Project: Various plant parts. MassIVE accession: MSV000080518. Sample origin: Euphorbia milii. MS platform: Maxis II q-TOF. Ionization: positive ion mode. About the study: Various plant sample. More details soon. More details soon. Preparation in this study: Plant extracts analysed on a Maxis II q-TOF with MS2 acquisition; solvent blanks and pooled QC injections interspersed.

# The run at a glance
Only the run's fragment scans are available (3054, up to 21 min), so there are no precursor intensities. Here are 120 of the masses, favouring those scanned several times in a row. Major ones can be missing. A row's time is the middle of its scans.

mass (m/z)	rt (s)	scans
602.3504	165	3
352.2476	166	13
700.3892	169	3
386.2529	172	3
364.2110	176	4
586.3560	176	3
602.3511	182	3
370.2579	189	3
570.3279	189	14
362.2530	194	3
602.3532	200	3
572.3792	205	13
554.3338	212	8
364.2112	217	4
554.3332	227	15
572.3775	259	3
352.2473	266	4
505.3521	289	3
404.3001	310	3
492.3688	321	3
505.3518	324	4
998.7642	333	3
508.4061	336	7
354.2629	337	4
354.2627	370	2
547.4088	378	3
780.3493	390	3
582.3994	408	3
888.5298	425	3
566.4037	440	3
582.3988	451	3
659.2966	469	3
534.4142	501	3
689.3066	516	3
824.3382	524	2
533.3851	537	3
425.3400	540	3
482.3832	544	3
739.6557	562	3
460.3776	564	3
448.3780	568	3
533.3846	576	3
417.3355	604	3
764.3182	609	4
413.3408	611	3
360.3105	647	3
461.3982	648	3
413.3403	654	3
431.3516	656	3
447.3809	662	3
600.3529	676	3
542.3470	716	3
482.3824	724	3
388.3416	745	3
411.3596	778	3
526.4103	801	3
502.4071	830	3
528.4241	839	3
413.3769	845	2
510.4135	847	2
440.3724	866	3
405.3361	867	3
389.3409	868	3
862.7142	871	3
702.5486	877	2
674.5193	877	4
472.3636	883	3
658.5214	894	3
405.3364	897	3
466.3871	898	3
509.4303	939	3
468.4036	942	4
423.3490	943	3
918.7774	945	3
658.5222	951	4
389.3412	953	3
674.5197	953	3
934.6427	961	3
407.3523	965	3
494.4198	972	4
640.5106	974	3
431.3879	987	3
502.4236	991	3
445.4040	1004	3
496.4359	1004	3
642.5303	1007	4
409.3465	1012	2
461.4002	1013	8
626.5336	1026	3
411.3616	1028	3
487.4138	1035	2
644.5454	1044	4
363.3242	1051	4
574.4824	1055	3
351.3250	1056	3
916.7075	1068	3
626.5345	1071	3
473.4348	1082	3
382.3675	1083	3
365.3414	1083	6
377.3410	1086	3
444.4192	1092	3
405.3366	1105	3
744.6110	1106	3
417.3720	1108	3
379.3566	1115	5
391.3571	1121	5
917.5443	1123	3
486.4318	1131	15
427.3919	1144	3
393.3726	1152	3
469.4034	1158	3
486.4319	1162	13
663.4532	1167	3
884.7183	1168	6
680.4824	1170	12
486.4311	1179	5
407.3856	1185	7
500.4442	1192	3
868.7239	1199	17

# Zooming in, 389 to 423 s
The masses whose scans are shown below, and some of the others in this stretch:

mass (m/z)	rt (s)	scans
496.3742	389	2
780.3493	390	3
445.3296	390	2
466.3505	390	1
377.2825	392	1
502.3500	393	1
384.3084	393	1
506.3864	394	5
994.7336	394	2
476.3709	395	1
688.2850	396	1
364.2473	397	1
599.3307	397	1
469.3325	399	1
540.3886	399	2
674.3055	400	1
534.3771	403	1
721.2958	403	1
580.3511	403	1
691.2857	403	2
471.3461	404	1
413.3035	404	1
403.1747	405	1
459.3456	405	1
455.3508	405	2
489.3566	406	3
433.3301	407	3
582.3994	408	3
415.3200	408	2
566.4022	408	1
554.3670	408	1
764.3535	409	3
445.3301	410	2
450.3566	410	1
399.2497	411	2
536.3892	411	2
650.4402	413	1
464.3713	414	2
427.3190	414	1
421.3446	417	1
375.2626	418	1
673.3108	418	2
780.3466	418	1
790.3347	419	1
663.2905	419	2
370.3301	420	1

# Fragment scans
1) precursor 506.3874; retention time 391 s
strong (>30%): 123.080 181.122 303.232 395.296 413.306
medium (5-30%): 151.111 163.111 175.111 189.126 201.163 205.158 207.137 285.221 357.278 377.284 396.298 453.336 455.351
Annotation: Ion C30H52NO5+, likely [M+NH4]+ of C30H48O5; structure open. (p = 0.99).
Peak formulas, by exact mass: 453.336: C30H45O3+; 413.306: C27H41O3+; 395.296: C27H39O2+; 377.284: C27H37O+; 357.278: C24H37O2+; 303.232: C20H31O2+; 285.221: C20H29O+; 207.137: C13H19O2+; 205.158: C14H21O+; 201.163: C15H21+; 189.126: C13H17O+; 181.122: C11H17O2+; 175.111: C12H15O+; 163.111: C11H15O+; 151.111: C10H15O+; 123.080: C8H11O+

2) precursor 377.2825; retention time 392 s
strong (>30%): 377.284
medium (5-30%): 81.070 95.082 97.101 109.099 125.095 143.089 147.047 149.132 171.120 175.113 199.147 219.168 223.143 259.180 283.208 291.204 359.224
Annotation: Best ion formula, uncertain: C27H37O+. Possibly formed in the source.

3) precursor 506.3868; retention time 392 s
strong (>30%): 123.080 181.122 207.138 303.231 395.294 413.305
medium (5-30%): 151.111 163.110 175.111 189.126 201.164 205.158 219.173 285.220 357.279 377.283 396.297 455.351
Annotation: Ion C30H52NO5+, likely [M+NH4]+ of C30H48O5; structure open. (p = 0.99).
Peak formulas, by exact mass: 413.305: C27H41O3+; 395.294: C27H39O2+; 377.283: C27H37O+; 357.279: C24H37O2+; 303.231: C20H31O2+; 285.220: C20H29O+; 219.173: C15H23O+; 207.138: C13H19O2+; 205.158: C14H21O+; 201.164: C15H21+; 189.126: C13H17O+; 181.122: C11H17O2+; 175.111: C12H15O+; 163.110: C11H15O+; 151.111: C10H15O+; 123.080: C8H11O+

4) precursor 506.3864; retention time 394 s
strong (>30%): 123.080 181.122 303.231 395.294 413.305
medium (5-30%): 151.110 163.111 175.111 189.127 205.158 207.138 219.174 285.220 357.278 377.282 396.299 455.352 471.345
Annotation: Ion C30H52NO5+, likely [M+NH4]+ of C30H48O5; structure open. (p = 0.99).
Peak formulas, by exact mass: 471.345: C30H47O4+; 413.305: C27H41O3+; 395.294: C27H39O2+; 377.282: C27H37O+; 357.278: C24H37O2+; 303.231: C20H31O2+; 285.220: C20H29O+; 219.174: C15H23O+; 207.138: C13H19O2+; 205.158: C14H21O+; 189.127: C13H17O+; 181.122: C11H17O2+; 175.111: C12H15O+; 163.111: C11H15O+; 151.110: C10H15O+; 123.080: C8H11O+

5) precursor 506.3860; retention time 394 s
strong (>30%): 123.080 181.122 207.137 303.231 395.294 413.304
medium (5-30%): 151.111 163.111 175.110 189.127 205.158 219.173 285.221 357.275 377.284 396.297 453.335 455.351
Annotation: Ion C30H52NO5+, likely [M+NH4]+ of C30H48O5; structure open. (p = 0.99).
Peak formulas, by exact mass: 453.335: C30H45O3+; 413.304: C27H41O3+; 395.294: C27H39O2+; 377.284: C27H37O+; 357.275: C24H37O2+; 303.231: C20H31O2+; 285.221: C20H29O+; 219.173: C15H23O+; 207.137: C13H19O2+; 205.158: C14H21O+; 189.127: C13H17O+; 181.122: C11H17O2+; 175.110: C12H15O+; 163.111: C11H15O+; 151.111: C10H15O+; 123.080: C8H11O+

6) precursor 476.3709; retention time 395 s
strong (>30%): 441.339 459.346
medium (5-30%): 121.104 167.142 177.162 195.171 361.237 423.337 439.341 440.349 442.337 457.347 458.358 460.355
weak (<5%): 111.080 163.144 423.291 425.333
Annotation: Best ion formula, uncertain: C29H50NO4+. (p = 0.65).
Peak formulas, by exact mass: 459.346: C29H47O4+; 458.358: C29H48NO3+; 441.339: C29H45O3+; 440.349: C29H46NO2+; 361.237: C22H33O4+; 177.162: C13H21+; 167.142: C11H19O+; 111.080: C7H11O+

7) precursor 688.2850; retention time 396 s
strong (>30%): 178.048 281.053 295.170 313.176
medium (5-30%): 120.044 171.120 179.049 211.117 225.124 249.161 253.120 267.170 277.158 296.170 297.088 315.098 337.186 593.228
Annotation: Ranked ion formulas (unconfirmed): C31H46NO16+ 0.20. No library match.

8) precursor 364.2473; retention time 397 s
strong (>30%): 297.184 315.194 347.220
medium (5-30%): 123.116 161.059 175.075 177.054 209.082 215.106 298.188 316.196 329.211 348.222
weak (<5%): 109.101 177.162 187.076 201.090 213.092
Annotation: Ion C21H34NO4+, likely [M+NH4]+ of C21H30O4; structure open. (p = 0.99).
Peak formulas, by exact mass: 347.220: C21H31O4+; 329.211: C21H29O3+; 315.194: C20H27O3+; 297.184: C20H25O2+; 209.082: C11H13O4+; 187.076: C12H11O2+; 177.054: C10H9O3+; 175.075: C11H11O2+; 161.059: C10H9O2+; 123.116: C9H15+

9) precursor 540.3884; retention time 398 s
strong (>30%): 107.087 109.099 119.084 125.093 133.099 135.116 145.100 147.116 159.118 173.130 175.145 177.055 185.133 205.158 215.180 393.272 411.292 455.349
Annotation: Ion formula C30H54NO7+; adduct and structure open. A better scan would help confirm this. (p = 0.92).
Peak formulas, by exact mass: 411.292: C27H39O3+; 215.180: C16H23+; 205.158: C14H21O+; 185.133: C14H17+; 177.055: C10H9O3+; 173.130: C13H17+; 159.118: C12H15+; 147.116: C11H15+; 145.100: C11H13+; 135.116: C10H15+; 119.084: C9H11+; 107.087: C8H11+

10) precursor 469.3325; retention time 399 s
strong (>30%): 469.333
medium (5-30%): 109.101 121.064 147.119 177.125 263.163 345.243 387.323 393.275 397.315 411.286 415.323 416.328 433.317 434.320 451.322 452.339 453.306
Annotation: Best ion formula, uncertain: C30H45O4+. (p = 0.69).
Peak formulas, by exact mass: 469.333: C30H45O4+ (precursor); 451.322: C30H43O3+; 415.323: C27H43O3+; 411.286: C27H39O3+; 393.275: C27H37O2+; 387.323: C26H43O2+; 345.243: C22H33O3+; 263.163: C16H23O3+; 177.125: C12H17O+; 121.064: C8H9O+; 109.101: C8H13+

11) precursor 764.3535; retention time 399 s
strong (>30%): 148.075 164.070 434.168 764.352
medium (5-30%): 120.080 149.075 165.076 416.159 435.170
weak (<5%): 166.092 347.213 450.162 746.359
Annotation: Ion C44H50N3O9+, likely [M+H]+ of C44H49N3O9; structure open. (p = 0.71).
Peak formulas, by exact mass: 764.352: C44H50N3O9+ (precursor); 434.168: C24H24N3O5+; 164.070: C9H10NO2+; 148.075: C9H10NO+; 120.080: C8H10N+

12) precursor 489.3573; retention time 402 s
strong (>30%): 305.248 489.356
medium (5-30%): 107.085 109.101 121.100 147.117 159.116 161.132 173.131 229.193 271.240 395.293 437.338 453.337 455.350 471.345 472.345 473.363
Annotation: Ion formula C30H49O5+; adduct and structure open. (p = 0.91).
Peak formulas, by exact mass: 489.356: C30H49O5+ (precursor); 471.345: C30H47O4+; 453.337: C30H45O3+; 395.293: C27H39O2+; 305.248: C20H33O2+; 271.240: C20H31+; 229.193: C17H25+; 173.131: C13H17+; 159.116: C12H15+; 147.117: C11H15+; 109.101: C8H13+; 107.085: C8H11+

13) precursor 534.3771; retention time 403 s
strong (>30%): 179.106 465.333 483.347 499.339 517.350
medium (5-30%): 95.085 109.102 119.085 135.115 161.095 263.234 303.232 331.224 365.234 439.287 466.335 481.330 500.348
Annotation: Ion C31H52NO6+, likely [M+NH4]+ of C31H48O6; structure open. (p = 0.98).
Peak formulas, by exact mass: 517.350: C31H49O6+; 499.339: C31H47O5+; 481.330: C31H45O4+; 439.287: C28H39O4+; 365.234: C21H33O5+; 331.224: C21H31O3+; 303.232: C20H31O2+; 263.234: C18H31O+; 179.106: C11H15O2+; 161.095: C11H13O+; 135.115: C10H15+; 119.085: C9H11+; 109.102: C8H13+; 95.085: C7H11+

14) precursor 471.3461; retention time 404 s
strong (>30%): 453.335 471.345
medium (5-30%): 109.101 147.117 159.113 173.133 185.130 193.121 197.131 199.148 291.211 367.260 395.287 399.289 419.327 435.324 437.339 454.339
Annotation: Ion formula C30H47O4+; adduct and structure open. (p = 1.00).
Peak formulas, by exact mass: 471.345: C30H47O4+ (precursor); 453.335: C30H45O3+; 435.324: C30H43O2+; 399.289: C26H39O3+; 367.260: C25H35O2+; 199.148: C15H19+; 197.131: C15H17+; 193.121: C12H17O2+; 185.130: C14H17+; 173.133: C13H17+; 147.117: C11H15+; 109.101: C8H13+

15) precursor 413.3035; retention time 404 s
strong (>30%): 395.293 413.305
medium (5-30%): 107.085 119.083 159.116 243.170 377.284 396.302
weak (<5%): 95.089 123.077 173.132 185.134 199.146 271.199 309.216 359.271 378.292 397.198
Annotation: Ion formula C27H41O3+; adduct and structure open. (p = 0.98).
Peak formulas, by exact mass: 413.305: C27H41O3+ (precursor); 395.293: C27H39O2+; 377.284: C27H37O+; 359.271: C27H35+; 199.146: C15H19+; 185.134: C14H17+; 173.132: C13H17+; 159.116: C12H15+; 119.083: C9H11+; 107.085: C8H11+

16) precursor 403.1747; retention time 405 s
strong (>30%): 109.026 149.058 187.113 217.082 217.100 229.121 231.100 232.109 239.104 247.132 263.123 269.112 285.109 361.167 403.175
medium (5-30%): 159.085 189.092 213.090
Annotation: Best ion formula, uncertain: C22H27O7+. (p = 0.85).
Peak formulas, by exact mass: 403.175: C22H27O7+ (precursor); 361.167: C20H25O6+; 285.109: C17H17O4+; 247.132: C15H19O3+; 239.104: C16H15O2+; 231.100: C14H15O3+; 229.121: C15H17O2+; 217.100: C17H13+; 213.090: C14H13O2+; 189.092: C12H13O2+; 187.113: C13H15O+; 149.058: C9H9O2+

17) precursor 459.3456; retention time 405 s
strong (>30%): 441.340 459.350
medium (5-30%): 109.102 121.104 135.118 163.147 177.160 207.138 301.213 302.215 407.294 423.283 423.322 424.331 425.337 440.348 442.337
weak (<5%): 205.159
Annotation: Best ion formula, uncertain: C29H47O4+. (p = 0.81).
Peak formulas, by exact mass: 459.350: C29H47O4+ (precursor); 441.340: C29H45O3+; 423.322: C29H43O2+; 407.294: C28H39O2+; 301.213: C20H29O2+; 207.138: C13H19O2+; 205.159: C14H21O+; 163.147: C12H19+; 135.118: C10H15+; 109.102: C8H13+

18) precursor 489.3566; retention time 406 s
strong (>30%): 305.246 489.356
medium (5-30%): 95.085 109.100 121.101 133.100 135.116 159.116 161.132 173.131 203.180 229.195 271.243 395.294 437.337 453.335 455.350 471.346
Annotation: Ion formula C30H49O5+; adduct and structure open. (p = 0.97).
Peak formulas, by exact mass: 489.356: C30H49O5+ (precursor); 471.346: C30H47O4+; 453.335: C30H45O3+; 395.294: C27H39O2+; 305.246: C20H33O2+; 271.243: C20H31+; 229.195: C17H25+; 203.180: C15H23+; 173.131: C13H17+; 159.116: C12H15+; 135.116: C10H15+; 109.100: C8H13+; 95.085: C7H11+

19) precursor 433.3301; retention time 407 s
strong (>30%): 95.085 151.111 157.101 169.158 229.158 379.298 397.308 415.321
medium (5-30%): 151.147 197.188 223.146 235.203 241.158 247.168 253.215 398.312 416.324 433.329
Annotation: Best ion formula, uncertain: C27H45O4+. (p = 0.84).
Peak formulas, by exact mass: 433.329: C27H45O4+ (precursor); 415.321: C27H43O3+; 397.308: C27H41O2+; 379.298: C27H39O+; 253.215: C16H29O2+; 247.168: C16H23O2+; 235.203: C16H27O+; 229.158: C16H21O+; 223.146: C17H19+; 197.188: C13H25O+; 169.158: C11H21O+; 157.101: C12H13+; 151.147: C11H19+; 151.111: C10H15O+; 95.085: C7H11+

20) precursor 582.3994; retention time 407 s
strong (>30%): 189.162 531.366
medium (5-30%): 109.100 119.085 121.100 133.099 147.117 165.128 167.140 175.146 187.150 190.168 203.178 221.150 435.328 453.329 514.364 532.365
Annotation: Ion C32H56NO8+, likely [M+NH4]+ of C32H52O8; structure open.

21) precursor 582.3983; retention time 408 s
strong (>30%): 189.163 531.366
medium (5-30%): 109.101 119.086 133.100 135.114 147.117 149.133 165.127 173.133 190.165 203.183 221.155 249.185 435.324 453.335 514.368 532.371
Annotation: Ion C32H56NO8+, likely [M+NH4]+ of C32H52O8; structure open.

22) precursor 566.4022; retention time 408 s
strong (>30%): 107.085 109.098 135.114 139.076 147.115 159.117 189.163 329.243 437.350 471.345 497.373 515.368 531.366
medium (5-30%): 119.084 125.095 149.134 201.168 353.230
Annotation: Losses from the precursor: H2O + NH3 to 531.366. Ranked ion formulas (unconfirmed): C30H57NNaO7+ 0.11. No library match.

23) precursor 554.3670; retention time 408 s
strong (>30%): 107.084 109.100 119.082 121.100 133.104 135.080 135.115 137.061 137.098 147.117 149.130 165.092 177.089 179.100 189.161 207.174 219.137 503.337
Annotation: Best ion formula, uncertain: C30H52NO8+. A better scan would help confirm this. (p = 0.77).
Peak formulas, by exact mass: 219.137: C14H19O2+; 207.174: C14H23O+; 189.161: C14H21+; 177.089: C11H13O2+; 165.092: C10H13O2+; 147.117: C11H15+; 137.061: C8H9O2+; 135.115: C10H15+; 135.080: C9H11O+; 109.100: C8H13+; 107.084: C8H11+

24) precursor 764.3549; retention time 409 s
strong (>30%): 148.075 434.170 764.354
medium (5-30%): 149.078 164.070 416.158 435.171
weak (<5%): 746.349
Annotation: Ion C44H50N3O9+, likely [M+H]+ of C44H49N3O9; structure open. (p = 0.76).
Peak formulas, by exact mass: 764.354: C44H50N3O9+ (precursor); 746.349: C44H48N3O8+; 416.158: C24H22N3O4+; 164.070: C9H10NO2+; 148.075: C9H10NO+

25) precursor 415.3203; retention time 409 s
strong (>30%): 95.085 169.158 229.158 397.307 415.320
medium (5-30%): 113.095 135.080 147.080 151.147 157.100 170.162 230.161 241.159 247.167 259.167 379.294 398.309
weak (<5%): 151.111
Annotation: Best ion formula, uncertain: C27H43O3+. (p = 0.60).
Peak formulas, by exact mass: 415.320: C27H43O3+ (precursor); 397.307: C27H41O2+; 379.294: C27H39O+; 259.167: C17H23O2+; 247.167: C16H23O2+; 241.159: C17H21O+; 229.158: C16H21O+; 169.158: C11H21O+; 157.100: C12H13+; 151.147: C11H19+; 151.111: C10H15O+; 147.080: C10H11O+; 135.080: C9H11O+; 113.095: C7H13O+; 95.085: C7H11+

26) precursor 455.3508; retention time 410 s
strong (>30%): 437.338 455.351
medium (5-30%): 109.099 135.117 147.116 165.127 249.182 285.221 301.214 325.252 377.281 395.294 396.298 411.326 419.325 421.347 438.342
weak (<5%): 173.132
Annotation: Best ion formula, uncertain: C30H47O3+. (p = 0.68).
Peak formulas, by exact mass: 455.351: C30H47O3+ (precursor); 437.338: C30H45O2+; 411.326: C28H43O2+; 395.294: C27H39O2+; 377.281: C27H37O+; 325.252: C23H33O+; 301.214: C20H29O2+; 285.221: C20H29O+; 249.182: C16H25O2+; 173.132: C13H17+; 165.127: C11H17O+; 147.116: C11H15+; 135.117: C10H15+; 109.099: C8H13+

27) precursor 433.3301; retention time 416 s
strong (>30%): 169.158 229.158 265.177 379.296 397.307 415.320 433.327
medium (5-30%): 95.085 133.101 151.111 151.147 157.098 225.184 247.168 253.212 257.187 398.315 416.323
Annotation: Best ion formula, uncertain: C27H45O4+. A better scan would help confirm this. (p = 0.82).
Peak formulas, by exact mass: 433.327: C27H45O4+ (precursor); 415.320: C27H43O3+; 397.307: C27H41O2+; 379.296: C27H39O+; 265.177: C16H25O3+; 257.187: C18H25O+; 247.168: C16H23O2+; 229.158: C16H21O+; 225.184: C14H25O2+; 169.158: C11H21O+; 151.147: C11H19+; 151.111: C10H15O+; 95.085: C7H11+

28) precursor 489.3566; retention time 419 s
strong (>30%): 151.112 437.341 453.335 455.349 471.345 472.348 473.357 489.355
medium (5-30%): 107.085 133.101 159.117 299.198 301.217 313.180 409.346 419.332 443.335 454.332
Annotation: Ion formula C30H49O5+; adduct and structure open. (p = 0.91).
Peak formulas, by exact mass: 489.355: C30H49O5+ (precursor); 471.345: C30H47O4+; 453.335: C30H45O3+; 409.346: C29H45O+; 301.217: C20H29O2+; 299.198: C20H27O2+; 159.117: C12H15+; 151.112: C10H15O+; 107.085: C8H11+

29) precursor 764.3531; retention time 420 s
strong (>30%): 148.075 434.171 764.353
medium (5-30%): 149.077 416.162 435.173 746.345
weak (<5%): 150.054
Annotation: Ion C44H50N3O9+, likely [M+H]+ of C44H49N3O9; structure open. (p = 0.77).
Peak formulas, by exact mass: 764.353: C44H50N3O9+ (precursor); 746.345: C44H48N3O8+; 148.075: C9H10NO+

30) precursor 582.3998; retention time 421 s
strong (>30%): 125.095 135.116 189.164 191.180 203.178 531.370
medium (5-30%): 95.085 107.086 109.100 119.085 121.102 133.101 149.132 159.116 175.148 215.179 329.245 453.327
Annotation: Ion C32H56NO8+, likely [M+NH4]+ of C32H52O8; structure open. A better scan would help confirm this. (p = 0.81).
Peak formulas, by exact mass: 329.245: C22H33O2+; 215.179: C16H23+; 203.178: C15H23+; 191.180: C14H23+; 189.164: C14H21+; 175.148: C13H19+; 159.116: C12H15+; 135.116: C10H15+; 125.095: C8H13O+; 119.085: C9H11+; 109.100: C8H13+; 107.086: C8H11+; 95.085: C7H11+

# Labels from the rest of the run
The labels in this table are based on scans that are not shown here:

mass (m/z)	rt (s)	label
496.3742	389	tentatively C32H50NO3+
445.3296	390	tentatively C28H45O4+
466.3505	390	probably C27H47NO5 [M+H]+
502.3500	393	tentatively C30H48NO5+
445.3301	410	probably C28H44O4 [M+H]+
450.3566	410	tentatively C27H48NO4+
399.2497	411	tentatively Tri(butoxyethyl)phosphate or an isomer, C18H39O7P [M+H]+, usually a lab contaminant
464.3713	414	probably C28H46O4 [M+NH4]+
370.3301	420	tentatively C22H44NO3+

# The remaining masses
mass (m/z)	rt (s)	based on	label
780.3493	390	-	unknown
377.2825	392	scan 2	tentatively C27H37O+
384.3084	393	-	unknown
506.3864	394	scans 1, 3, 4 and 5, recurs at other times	probably C30H48O5 [M+NH4]+ (perhaps background, or a peak's tail)
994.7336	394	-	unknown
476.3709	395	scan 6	tentatively C29H50NO4+
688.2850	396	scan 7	unknown
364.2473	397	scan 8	probably C21H30O4 [M+NH4]+
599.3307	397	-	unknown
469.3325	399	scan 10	tentatively C30H45O4+
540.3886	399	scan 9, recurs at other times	probably C30H54NO7+ (perhaps background, or a peak's tail)
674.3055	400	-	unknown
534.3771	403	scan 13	probably C31H48O6 [M+NH4]+
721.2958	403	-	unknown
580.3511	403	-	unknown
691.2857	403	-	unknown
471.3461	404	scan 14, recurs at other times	C30H47O4+ (perhaps background, or a peak's tail)
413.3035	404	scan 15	C27H41O3+
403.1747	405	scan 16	tentatively C22H27O7+
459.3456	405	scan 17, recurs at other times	tentatively C29H47O4+ (perhaps background, or a peak's tail)
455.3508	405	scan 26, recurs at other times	tentatively C30H47O3+ (perhaps background, or a peak's tail)
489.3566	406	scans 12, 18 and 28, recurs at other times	C30H49O5+ (perhaps background, or a peak's tail)
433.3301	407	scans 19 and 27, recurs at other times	tentatively C27H45O4+ (perhaps background, or a peak's tail)
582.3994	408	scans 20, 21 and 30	probably C32H52O8 [M+NH4]+
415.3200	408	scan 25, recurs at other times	tentatively C27H43O3+ (perhaps background, or a peak's tail)
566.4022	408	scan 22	unknown
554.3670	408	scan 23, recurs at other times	tentatively C30H52NO8+ (perhaps background, or a peak's tail)
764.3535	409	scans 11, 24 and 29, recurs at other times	probably C44H49N3O9 [M+H]+ (perhaps background, or a peak's tail)
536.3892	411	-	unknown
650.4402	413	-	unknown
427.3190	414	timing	probably [M+H-H2O]+ of the molecule that gives 445.3301 (C28H44O4)
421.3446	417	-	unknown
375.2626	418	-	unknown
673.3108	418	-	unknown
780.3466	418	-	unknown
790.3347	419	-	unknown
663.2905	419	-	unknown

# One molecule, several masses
- At 410 s, 2 masses probably come from one molecule, C28H44O4: 445.3301 [M+H]+ and 427.3190 [M+H-H2O]+.